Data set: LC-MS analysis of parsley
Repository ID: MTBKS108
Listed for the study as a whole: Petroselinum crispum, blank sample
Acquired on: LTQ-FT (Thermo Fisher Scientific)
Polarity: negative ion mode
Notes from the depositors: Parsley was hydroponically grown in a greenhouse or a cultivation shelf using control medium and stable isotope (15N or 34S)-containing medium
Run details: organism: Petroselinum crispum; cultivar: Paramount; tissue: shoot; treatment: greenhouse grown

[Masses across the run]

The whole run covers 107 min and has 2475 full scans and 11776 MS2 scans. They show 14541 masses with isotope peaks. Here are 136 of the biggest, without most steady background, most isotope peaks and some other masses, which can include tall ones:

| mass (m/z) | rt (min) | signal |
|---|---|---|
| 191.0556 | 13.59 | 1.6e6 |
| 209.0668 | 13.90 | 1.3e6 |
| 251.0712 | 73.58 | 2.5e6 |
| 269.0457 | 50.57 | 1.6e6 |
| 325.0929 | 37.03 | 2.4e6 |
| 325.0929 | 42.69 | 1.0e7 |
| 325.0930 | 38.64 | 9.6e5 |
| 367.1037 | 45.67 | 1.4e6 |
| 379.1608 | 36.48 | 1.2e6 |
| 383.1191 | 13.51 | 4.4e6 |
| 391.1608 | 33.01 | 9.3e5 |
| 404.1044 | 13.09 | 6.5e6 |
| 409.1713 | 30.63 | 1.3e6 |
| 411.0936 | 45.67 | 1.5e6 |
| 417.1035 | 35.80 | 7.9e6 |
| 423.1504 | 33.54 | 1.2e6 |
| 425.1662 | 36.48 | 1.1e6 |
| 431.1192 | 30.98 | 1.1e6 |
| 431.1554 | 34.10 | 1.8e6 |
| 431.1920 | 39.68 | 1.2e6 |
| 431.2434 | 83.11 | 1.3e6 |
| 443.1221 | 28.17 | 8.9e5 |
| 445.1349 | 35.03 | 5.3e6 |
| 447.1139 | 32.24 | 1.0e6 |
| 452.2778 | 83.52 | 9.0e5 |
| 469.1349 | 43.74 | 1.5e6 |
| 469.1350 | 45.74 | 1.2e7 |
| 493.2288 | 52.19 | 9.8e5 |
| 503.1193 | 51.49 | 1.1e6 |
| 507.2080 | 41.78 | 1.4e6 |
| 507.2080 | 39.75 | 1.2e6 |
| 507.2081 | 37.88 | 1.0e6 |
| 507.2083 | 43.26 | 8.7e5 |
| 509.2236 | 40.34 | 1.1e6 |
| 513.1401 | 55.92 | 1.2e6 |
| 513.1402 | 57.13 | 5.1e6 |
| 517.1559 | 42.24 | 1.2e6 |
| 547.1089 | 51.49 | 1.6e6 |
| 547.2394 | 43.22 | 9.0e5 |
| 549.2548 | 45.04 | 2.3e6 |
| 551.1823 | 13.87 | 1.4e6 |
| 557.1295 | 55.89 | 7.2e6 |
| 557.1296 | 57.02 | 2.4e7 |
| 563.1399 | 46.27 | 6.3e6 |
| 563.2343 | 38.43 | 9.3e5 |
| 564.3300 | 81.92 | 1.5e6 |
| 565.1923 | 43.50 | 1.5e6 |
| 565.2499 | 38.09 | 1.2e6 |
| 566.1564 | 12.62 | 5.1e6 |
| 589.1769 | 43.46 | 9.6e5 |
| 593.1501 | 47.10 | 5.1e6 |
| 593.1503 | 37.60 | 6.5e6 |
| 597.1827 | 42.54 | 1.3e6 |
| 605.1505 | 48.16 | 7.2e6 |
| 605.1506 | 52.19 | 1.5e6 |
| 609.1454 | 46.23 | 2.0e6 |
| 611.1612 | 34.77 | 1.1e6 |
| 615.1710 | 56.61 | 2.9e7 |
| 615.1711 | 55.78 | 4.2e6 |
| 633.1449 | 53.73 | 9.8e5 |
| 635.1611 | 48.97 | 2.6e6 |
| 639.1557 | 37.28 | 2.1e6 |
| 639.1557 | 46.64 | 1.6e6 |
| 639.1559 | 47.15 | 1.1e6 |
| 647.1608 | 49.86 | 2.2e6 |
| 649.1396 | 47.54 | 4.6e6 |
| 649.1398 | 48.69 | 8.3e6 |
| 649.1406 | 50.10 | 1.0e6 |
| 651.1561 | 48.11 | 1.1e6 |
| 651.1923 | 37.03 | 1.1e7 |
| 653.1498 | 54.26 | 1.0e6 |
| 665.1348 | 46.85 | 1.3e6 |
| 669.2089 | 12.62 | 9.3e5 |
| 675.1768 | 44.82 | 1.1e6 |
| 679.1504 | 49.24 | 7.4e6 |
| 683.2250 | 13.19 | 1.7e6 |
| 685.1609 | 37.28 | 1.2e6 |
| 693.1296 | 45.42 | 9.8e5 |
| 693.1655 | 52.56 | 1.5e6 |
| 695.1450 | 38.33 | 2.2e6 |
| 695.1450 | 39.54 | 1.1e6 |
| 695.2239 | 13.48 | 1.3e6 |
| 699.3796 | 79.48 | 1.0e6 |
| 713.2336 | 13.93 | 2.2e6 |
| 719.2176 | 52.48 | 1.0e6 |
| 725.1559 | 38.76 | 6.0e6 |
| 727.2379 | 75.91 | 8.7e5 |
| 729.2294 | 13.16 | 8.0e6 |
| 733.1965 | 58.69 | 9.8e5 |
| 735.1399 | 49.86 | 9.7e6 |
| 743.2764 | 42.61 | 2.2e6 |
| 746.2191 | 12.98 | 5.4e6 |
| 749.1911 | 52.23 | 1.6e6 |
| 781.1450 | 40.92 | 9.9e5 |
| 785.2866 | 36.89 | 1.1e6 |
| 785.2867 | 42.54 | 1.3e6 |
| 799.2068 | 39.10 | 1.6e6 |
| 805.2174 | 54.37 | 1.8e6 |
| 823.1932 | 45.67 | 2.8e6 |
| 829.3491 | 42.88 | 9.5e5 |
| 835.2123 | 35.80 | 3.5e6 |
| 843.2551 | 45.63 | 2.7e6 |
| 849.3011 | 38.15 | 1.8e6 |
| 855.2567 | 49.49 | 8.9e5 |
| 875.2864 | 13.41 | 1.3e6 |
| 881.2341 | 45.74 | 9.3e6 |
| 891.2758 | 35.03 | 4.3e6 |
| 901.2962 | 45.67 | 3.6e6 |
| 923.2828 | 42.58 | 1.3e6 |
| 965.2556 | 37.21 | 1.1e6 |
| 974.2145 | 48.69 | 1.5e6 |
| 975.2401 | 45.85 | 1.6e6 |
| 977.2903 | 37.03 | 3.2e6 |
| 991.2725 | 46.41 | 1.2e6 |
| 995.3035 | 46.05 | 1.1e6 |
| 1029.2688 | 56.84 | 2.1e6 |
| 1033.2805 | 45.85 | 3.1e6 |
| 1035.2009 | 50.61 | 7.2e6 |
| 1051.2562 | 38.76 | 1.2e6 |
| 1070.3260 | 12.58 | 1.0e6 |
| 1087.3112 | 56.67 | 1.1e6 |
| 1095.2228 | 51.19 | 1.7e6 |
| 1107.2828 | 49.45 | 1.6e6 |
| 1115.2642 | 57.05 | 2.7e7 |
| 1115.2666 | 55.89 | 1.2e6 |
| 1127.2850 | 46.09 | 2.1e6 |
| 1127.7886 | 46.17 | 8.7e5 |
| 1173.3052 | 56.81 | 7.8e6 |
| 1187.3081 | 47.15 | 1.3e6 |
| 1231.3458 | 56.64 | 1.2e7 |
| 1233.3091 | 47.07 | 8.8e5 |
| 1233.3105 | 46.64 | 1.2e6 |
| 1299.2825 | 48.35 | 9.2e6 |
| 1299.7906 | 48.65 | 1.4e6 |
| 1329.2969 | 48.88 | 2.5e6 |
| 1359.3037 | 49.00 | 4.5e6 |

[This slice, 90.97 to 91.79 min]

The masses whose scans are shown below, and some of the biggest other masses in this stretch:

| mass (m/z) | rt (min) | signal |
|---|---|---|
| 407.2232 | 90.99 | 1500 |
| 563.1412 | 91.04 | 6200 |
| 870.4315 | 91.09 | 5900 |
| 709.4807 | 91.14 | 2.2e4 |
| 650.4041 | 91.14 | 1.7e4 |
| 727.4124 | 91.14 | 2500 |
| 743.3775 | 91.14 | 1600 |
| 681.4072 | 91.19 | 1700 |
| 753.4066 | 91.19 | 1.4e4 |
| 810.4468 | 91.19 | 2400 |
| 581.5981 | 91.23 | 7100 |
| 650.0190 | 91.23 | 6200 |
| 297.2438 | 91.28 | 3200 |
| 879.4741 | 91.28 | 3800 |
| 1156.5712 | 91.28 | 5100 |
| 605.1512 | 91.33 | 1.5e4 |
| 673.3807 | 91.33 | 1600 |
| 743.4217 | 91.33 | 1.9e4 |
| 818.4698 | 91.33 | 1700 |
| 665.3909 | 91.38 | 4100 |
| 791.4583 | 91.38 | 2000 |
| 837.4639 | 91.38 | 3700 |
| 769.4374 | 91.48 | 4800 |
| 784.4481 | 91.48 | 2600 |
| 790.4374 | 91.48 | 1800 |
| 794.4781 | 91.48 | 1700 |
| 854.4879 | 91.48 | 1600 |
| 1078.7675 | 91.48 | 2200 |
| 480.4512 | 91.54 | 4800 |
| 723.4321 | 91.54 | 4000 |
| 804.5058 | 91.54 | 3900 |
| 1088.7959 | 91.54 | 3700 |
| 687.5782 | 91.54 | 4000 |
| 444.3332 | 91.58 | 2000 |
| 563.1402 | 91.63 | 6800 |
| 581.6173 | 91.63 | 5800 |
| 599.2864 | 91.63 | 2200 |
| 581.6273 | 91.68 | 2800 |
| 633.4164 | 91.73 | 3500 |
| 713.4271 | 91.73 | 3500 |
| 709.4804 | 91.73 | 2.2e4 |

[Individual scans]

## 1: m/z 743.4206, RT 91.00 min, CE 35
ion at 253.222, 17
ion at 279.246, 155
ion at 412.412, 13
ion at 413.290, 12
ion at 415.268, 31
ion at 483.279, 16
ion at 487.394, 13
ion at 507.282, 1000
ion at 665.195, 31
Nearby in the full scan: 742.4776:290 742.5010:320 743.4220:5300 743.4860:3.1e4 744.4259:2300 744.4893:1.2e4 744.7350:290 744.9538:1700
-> Ranked ion formulas (unconfirmed): C42H65O7P2-, score 0.71. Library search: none. The spectrum may be mixed.

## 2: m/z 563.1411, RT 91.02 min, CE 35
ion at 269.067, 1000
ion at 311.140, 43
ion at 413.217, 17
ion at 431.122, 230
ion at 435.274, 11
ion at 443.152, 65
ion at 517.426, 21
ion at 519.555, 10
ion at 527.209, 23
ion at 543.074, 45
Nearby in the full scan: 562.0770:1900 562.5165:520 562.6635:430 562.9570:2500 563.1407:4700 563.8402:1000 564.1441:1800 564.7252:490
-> Composition C26H27O14-; not identified further. This scan alone may not settle the call.
Peak formulas, by exact mass: 269.067: C12H13O7-
Candidates for C26H28O14 [M-H]-, with the chance of each: Apiin, O=c1cc(-c2ccc(O)cc2)oc2cc(OC3OC(CO)C(O)C(O)C3OC3OCC(O)(CO)C3O)cc(O)c12 0.12; O=c1cc(-c2ccc(O)cc2)oc2cc(OC3OC(CO)C(OC4OCC(O)(CO)C4O)C(O)C3O)cc(O)c12 0.03; something else 0.85

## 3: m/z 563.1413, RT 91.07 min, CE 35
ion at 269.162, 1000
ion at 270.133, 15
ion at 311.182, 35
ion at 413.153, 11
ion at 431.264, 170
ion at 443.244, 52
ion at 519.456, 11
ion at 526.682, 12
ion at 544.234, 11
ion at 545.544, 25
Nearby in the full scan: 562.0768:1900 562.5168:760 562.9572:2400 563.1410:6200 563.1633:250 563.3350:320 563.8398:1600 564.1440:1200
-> Tentative composition C26H27O14-. This scan alone may not settle the call.

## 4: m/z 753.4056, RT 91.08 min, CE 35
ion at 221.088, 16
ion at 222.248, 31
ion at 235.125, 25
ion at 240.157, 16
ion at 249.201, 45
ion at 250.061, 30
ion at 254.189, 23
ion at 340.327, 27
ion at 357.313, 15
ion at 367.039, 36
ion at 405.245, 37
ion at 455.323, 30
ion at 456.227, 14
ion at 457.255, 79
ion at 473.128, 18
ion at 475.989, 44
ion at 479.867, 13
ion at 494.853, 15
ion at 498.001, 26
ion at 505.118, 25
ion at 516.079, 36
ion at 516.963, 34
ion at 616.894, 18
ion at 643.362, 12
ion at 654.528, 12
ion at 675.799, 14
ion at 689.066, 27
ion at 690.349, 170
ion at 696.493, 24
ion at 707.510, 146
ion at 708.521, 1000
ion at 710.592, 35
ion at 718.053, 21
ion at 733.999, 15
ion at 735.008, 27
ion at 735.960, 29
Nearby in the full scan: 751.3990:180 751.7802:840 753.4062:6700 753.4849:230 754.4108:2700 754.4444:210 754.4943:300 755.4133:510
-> Tentative composition C39H61O14-. Much of the strong signal is not assigned to this ion.

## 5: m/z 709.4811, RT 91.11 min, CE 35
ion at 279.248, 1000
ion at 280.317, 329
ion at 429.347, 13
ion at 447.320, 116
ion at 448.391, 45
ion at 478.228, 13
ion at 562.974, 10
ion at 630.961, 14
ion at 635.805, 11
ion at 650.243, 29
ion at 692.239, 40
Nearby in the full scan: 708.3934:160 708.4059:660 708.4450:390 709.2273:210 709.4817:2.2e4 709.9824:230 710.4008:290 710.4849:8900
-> Tentative composition C40H70O8P-. This scan alone may not settle the call.

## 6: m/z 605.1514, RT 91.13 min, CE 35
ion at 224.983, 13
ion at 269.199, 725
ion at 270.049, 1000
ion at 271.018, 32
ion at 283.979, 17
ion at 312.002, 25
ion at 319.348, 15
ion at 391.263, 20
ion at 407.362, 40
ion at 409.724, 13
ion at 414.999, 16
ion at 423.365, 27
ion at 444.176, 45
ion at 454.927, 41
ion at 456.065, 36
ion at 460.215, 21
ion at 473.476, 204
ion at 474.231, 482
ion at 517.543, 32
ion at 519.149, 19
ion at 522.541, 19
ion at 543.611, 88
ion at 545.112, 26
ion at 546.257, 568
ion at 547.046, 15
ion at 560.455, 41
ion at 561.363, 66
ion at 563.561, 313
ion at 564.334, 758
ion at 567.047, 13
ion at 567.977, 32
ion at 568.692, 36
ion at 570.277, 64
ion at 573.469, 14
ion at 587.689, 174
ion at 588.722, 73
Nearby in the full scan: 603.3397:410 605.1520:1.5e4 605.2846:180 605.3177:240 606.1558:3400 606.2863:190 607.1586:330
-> Tentative composition C28H29O15-. This scan alone may not settle the call. Much of the strong signal is not assigned to this ion.

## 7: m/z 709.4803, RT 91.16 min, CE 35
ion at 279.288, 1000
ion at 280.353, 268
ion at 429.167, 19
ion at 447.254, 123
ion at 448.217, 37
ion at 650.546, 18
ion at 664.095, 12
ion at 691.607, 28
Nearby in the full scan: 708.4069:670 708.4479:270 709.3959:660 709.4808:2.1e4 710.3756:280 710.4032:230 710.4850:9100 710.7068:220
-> Tentative composition C40H70O8P-. This scan alone may not settle the call. Much of the strong signal is not assigned to this ion.

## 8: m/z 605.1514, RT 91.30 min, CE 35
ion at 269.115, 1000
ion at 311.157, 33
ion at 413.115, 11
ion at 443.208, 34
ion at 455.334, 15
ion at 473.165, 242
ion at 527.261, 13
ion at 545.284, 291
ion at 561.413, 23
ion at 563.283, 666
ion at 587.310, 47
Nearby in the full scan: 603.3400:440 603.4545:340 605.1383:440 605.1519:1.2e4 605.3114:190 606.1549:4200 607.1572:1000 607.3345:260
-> Tentative composition C28H29O15-. This scan alone may not settle the call. Much of the strong signal is not assigned to this ion.

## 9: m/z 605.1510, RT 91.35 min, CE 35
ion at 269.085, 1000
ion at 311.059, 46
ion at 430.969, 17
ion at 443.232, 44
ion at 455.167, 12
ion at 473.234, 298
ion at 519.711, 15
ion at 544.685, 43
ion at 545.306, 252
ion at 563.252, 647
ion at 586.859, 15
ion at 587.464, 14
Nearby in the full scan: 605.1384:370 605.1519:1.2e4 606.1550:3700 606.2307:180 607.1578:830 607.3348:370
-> Tentative composition C28H29O15-. This scan alone may not settle the call. Much of the strong signal is not assigned to this ion.

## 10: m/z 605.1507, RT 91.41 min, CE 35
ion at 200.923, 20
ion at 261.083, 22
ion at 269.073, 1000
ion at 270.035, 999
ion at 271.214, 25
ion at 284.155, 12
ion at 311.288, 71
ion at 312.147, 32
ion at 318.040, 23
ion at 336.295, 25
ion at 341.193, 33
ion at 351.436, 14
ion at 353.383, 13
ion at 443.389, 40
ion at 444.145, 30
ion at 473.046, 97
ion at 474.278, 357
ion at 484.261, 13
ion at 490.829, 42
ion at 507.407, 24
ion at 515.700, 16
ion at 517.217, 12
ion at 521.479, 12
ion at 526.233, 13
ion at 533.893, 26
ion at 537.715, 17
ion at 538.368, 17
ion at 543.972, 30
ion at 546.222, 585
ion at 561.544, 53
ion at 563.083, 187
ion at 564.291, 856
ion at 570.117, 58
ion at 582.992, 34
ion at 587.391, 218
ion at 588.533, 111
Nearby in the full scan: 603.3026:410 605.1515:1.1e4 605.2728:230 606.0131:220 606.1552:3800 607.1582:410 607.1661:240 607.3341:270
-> Composition C28H29O15-; not identified further. This scan alone may not settle the call. Much of the strong signal is not assigned to this ion.

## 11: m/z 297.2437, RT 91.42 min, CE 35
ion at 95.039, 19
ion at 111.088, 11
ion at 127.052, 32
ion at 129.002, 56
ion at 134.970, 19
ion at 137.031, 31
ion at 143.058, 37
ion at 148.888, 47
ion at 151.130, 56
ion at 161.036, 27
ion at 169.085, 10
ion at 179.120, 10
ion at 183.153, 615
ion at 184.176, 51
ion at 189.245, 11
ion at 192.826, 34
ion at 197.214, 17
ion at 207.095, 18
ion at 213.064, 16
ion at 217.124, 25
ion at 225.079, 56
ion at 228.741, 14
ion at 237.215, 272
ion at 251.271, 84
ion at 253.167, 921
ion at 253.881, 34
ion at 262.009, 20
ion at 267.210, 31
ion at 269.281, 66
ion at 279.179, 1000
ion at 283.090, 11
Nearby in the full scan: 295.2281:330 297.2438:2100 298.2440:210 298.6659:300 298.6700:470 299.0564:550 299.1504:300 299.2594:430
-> Tentative composition C18H33O3-. Much of the strong signal is not assigned to this ion.

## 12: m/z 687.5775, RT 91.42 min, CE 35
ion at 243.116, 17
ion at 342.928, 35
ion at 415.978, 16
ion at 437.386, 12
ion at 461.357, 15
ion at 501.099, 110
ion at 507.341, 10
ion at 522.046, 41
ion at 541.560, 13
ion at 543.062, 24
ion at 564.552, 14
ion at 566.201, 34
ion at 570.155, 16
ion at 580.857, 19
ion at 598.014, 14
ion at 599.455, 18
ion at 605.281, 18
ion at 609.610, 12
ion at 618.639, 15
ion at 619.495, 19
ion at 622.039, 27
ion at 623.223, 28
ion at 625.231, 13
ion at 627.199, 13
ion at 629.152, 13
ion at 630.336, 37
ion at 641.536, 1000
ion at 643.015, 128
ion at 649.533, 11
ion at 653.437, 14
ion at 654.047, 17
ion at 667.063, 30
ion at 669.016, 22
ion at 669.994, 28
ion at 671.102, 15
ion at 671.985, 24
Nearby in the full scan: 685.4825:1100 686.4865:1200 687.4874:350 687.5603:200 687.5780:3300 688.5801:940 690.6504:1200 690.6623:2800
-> Tentative composition C40H79O8-.
Peak formulas, by exact mass: 641.536: C38H73O7-

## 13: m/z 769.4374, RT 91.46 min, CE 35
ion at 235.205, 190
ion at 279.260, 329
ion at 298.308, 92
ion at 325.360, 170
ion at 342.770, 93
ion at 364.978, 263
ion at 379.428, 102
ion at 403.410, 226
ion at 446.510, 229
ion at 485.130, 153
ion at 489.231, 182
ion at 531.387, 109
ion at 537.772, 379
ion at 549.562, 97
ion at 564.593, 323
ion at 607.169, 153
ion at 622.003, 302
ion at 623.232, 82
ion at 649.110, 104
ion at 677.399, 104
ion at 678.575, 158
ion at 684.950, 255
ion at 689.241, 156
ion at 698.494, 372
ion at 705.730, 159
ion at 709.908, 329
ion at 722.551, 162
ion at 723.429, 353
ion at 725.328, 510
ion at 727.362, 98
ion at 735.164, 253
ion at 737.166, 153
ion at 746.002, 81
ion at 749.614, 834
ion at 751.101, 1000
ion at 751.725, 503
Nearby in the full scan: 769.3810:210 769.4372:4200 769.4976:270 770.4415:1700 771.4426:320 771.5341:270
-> Tentative composition C40H65O14-. Much of the strong signal is not assigned to this ion.

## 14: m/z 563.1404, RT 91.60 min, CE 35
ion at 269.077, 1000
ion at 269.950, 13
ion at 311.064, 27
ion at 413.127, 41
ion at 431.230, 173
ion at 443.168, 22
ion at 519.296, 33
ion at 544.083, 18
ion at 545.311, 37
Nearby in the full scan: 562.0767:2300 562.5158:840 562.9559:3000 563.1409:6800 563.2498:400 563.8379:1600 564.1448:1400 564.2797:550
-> Tentative composition C26H27O14-. This scan alone may not settle the call. Much of the strong signal is not assigned to this ion.

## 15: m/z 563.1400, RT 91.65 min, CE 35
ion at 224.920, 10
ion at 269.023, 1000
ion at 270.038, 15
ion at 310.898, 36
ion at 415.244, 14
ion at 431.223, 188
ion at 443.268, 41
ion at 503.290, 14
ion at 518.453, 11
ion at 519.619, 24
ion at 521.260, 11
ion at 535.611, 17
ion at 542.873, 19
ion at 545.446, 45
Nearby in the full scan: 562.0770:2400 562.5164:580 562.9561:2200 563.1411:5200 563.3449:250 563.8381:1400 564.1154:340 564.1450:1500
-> Tentative composition C26H27O14-.

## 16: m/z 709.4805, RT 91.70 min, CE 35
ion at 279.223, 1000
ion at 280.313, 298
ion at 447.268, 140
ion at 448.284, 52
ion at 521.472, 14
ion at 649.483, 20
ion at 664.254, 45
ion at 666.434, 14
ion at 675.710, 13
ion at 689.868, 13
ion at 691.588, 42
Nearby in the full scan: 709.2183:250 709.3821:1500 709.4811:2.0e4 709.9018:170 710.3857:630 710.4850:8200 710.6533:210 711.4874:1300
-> Tentative composition C40H70O8P-. This scan alone may not settle the call.

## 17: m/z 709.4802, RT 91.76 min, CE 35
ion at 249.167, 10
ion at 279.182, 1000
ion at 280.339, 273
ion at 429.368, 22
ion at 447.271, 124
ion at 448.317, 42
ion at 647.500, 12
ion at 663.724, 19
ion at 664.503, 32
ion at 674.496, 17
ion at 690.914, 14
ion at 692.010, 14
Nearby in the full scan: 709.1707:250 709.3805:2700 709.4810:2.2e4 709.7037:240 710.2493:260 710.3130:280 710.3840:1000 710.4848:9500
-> Tentative composition C40H70O8P-. This scan alone may not settle the call.

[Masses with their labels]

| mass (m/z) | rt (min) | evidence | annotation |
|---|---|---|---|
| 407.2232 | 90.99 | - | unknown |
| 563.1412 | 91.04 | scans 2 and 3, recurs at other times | probably C26H27O14- (perhaps background, or a peak's tail) |
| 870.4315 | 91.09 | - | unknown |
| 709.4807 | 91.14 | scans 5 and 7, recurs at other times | tentatively C40H70O8P- (perhaps background, or a peak's tail) |
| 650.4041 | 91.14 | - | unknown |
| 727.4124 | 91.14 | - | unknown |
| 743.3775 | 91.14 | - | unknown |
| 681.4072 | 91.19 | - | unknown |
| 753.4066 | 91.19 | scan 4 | tentatively C39H61O14- (the spectrum may be mixed) |
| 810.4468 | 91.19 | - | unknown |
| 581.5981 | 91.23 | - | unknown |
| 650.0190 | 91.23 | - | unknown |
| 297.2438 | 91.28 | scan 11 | tentatively C18H33O3- (the spectrum may be mixed) |
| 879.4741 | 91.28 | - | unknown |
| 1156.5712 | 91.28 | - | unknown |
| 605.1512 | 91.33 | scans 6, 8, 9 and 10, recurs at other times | tentatively C28H29O15- (the spectrum may be mixed) (perhaps background, or a peak's tail) |
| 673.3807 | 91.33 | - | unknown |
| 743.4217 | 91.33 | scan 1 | unknown |
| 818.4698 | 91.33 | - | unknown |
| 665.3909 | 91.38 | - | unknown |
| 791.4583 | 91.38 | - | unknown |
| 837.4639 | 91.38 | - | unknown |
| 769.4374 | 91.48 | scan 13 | tentatively C40H65O14- (the spectrum may be mixed) |
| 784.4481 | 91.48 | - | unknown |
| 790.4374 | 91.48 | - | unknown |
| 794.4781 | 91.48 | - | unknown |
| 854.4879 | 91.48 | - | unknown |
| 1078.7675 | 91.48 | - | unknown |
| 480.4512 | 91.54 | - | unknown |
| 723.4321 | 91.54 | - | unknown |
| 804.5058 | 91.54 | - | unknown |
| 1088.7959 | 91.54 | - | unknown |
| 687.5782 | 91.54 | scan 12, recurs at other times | tentatively C40H79O8- (perhaps background, or a peak's tail) |
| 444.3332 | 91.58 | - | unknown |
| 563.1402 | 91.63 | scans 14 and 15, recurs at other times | tentatively C26H27O14- (the spectrum may be mixed) (perhaps background, or a peak's tail) |
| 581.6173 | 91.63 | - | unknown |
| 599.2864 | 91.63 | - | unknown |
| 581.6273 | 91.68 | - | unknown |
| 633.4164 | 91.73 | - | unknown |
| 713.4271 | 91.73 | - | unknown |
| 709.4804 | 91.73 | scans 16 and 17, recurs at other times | tentatively C40H70O8P- (perhaps background, or a peak's tail) |